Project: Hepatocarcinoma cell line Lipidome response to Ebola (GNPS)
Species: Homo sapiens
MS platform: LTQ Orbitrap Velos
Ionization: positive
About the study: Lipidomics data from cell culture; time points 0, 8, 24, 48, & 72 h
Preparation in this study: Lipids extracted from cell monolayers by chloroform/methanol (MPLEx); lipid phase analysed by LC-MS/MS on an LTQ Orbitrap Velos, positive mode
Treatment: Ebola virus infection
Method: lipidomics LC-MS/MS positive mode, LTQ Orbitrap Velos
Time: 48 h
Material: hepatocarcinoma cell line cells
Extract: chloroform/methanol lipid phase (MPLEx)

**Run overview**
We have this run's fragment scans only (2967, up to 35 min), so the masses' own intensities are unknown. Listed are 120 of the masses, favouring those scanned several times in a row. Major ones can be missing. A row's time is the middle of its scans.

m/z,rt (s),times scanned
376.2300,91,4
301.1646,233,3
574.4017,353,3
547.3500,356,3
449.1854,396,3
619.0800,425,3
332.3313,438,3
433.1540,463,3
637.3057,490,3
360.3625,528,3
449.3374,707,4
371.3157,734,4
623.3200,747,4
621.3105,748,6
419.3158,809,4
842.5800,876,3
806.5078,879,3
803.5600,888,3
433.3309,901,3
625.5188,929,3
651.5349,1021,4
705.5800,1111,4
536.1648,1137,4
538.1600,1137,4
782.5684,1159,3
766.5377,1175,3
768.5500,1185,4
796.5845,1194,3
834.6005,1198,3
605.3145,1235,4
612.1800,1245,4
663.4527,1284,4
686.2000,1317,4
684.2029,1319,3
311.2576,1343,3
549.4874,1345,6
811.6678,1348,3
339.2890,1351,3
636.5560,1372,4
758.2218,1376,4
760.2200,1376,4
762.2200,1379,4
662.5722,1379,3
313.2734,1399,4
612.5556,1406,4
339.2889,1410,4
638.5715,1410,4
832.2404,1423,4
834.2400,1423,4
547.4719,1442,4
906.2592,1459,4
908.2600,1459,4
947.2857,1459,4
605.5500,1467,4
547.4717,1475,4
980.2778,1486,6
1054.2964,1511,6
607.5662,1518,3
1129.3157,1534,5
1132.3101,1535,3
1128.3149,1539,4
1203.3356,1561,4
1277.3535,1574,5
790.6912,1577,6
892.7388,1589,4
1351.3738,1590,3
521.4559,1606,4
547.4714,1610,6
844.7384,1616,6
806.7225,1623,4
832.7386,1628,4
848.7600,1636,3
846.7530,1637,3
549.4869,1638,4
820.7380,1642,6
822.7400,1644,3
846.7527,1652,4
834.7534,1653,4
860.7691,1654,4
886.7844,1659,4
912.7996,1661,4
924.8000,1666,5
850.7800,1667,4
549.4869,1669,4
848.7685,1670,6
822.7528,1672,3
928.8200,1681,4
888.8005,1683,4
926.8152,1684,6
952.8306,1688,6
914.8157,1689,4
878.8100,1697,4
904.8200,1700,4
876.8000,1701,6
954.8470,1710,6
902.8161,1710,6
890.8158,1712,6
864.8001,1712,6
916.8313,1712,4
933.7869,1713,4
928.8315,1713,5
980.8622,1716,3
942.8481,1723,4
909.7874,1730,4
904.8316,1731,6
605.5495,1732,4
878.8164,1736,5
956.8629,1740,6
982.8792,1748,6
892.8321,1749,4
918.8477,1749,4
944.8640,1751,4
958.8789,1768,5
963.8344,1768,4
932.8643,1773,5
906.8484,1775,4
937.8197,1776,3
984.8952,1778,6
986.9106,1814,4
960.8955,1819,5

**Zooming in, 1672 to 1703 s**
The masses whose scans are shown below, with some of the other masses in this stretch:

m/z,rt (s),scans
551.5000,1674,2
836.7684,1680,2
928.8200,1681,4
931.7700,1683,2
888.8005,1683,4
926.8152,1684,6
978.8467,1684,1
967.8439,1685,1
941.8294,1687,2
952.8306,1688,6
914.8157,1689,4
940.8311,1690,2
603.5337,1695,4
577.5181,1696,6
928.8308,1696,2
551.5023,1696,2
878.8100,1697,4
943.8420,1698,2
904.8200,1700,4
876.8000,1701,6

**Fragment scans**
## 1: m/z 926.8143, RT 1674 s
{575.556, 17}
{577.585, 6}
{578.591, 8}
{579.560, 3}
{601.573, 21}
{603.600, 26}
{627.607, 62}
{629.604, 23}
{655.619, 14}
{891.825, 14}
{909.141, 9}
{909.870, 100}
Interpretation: Composition C59H108NO6+; not identified further. This scan alone may not settle the call.

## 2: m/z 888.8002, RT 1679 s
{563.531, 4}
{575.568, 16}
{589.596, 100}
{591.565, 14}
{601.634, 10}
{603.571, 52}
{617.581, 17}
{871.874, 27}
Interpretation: Likely formula C56H102O6 ([M+NH4]+, ion C56H106NO6+). Confidence 0.92. Likely class: Glycerolipids. This scan alone may not settle the call.
Peaks:
589.596 C40H77O2+
603.571 C40H75O3+

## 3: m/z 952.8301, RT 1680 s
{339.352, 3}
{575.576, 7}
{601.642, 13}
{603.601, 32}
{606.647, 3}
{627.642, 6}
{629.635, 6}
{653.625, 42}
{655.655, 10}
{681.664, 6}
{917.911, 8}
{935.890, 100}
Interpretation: Ion formula probably C61H110NO6+. This scan alone may not settle the call. Some main peaks are unassigned, so the spectrum may be mixed.

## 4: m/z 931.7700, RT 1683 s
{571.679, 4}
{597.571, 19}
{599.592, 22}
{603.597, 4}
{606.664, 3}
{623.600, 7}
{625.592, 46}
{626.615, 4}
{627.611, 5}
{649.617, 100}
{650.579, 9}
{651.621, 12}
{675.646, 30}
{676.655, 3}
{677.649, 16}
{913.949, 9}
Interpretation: Composition C59H104NaO6+; not identified further. This scan alone may not settle the call.

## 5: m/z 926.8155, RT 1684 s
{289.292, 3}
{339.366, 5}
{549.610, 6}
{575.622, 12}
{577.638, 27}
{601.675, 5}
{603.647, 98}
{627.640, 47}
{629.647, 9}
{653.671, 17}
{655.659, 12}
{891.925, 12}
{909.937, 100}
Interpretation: Ion formula probably C59H108NO6+.

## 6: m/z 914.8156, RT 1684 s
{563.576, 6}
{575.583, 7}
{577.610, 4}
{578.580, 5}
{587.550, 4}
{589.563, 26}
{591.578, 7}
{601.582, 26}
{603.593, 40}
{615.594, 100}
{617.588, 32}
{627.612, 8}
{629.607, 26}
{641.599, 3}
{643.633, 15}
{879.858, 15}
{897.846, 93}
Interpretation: Ion formula probably C58H108NO6+. This scan alone may not settle the call. Confidence 0.78.
Peaks:
563.576 C38H75O2+
601.582 C40H75NO2+•
615.594 C38H79O5+
617.588 C41H77O3+
629.607 C39H81O5+

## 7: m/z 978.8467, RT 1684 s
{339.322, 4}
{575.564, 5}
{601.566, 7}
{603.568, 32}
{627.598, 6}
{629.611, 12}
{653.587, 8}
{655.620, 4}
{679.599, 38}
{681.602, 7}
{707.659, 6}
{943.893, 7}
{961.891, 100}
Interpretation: Ion formula probably C63H112NO6+. This scan alone may not settle the call. Some main peaks are unassigned, so the spectrum may be mixed.

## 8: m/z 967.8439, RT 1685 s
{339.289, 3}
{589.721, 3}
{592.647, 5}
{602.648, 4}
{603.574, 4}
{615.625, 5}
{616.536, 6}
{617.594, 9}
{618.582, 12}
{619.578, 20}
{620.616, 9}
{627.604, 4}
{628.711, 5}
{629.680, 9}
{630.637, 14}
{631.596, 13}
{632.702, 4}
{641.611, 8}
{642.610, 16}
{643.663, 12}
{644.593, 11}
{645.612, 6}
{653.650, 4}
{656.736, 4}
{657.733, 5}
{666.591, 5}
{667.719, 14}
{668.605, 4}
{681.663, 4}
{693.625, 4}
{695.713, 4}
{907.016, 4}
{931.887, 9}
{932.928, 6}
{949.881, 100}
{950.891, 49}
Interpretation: Ion formula probably C61H111N2O6+. This ion alone may not settle the call. Some main peaks are unassigned, so the spectrum may be mixed.

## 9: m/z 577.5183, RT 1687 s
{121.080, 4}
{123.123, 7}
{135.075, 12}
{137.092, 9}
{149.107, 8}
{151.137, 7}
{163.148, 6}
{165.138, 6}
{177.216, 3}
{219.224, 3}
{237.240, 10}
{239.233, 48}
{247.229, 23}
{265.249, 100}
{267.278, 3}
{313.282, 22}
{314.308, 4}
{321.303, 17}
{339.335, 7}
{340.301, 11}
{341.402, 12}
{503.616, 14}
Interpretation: Ion formula probably C37H69O4+. This scan alone may not settle the call. Some main peaks are unassigned, so the spectrum may be mixed.

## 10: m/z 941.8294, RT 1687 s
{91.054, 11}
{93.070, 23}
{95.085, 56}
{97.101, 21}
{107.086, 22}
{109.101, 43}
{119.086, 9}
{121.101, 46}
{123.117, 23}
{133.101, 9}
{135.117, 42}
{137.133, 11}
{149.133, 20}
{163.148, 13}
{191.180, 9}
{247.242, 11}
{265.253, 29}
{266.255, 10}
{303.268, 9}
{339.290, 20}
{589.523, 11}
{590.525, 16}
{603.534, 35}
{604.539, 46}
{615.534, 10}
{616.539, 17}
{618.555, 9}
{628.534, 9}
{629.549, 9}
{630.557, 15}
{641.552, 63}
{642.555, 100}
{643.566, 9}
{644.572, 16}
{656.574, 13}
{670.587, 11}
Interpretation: Ion formula probably C60H110NO6+. The selected precursor is its M+1 isotope peak. Confidence 0.77.

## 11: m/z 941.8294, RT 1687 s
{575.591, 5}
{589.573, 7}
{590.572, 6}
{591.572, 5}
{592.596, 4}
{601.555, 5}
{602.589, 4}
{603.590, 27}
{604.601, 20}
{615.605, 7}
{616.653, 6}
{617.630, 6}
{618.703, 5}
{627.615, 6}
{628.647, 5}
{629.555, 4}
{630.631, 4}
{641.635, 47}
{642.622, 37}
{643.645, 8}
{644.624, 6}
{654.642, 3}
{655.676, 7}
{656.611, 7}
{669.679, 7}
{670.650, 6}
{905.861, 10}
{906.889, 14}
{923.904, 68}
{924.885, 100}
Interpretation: Ion formula probably C60H110NO6+. The selected precursor is its M+1 isotope peak.

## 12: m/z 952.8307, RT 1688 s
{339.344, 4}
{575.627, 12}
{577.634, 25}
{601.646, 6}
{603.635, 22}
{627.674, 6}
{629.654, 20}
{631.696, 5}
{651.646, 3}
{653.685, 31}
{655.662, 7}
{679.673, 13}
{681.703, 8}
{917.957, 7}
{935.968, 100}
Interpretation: Ion formula probably C61H110NO6+.

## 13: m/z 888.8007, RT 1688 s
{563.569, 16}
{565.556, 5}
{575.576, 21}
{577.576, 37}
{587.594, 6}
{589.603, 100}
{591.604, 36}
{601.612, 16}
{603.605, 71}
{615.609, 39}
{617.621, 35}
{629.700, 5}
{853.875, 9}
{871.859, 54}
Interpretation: Ion formula probably C56H106NO6+.

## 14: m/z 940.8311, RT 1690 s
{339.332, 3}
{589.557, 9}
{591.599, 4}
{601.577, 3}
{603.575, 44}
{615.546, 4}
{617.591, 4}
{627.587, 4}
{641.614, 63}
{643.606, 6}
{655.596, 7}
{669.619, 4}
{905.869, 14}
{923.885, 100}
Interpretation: Ion formula probably C60H110NO6+. Some main peaks are unassigned, so the spectrum may be mixed.

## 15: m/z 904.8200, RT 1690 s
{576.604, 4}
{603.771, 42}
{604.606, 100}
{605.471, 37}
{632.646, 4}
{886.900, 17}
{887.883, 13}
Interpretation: Ion formula probably C57H108NO6+. The selected precursor is its M+2 isotope peak.

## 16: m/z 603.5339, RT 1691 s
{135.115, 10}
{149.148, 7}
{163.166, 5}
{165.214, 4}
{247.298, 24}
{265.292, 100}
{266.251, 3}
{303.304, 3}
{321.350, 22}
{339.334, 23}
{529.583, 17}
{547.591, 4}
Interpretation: Ion formula probably C39H71O4+. Some main peaks are unassigned, so the spectrum may be mixed.

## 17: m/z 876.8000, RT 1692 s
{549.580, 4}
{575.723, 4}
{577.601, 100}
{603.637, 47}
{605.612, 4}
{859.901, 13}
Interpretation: Ion formula probably C55H106NO6+. This scan alone may not settle the call.

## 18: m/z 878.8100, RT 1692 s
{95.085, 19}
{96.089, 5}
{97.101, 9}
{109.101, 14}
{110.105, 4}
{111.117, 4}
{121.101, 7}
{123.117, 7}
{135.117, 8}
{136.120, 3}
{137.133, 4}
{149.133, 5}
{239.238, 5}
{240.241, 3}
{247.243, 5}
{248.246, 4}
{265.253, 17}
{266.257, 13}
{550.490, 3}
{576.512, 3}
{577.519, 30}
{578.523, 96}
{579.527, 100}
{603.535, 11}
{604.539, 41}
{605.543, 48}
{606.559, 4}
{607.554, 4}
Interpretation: Composition C55H106NO6+; not identified further. The selected precursor is its M+2 isotope peak.

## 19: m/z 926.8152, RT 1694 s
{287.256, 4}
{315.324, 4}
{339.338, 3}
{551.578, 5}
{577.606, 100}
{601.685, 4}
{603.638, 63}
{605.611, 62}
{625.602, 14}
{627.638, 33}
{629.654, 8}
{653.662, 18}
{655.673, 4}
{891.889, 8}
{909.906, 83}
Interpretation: Ion formula probably C59H108NO6+.

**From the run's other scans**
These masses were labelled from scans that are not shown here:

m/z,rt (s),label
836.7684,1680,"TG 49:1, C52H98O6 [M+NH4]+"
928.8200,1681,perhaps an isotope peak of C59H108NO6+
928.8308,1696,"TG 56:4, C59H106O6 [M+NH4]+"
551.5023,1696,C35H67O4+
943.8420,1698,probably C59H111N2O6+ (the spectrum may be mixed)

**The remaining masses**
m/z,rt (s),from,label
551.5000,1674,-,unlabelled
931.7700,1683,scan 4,probably C59H104NaO6+
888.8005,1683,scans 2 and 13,probably C56H102O6 [M+NH4]+
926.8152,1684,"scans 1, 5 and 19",probably C59H108NO6+
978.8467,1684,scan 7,tentatively C63H112NO6+ (the spectrum may be mixed)
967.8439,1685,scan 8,tentatively C61H111N2O6+ (the spectrum may be mixed)
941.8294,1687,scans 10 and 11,perhaps an isotope peak of C60H110NO6+
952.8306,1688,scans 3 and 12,tentatively C61H110NO6+ (the spectrum may be mixed)
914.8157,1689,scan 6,tentatively C58H108NO6+
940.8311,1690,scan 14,tentatively C60H110NO6+ (the spectrum may be mixed)
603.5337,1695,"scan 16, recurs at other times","tentatively C39H71O4+ (the spectrum may be mixed) (perhaps background, or a peak's tail)"
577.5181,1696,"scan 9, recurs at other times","tentatively C37H69O4+ (the spectrum may be mixed) (perhaps background, or a peak's tail)"
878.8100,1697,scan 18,perhaps an isotope peak of C55H106NO6+
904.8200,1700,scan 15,perhaps an isotope peak of C57H108NO6+
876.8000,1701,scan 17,tentatively C55H106NO6+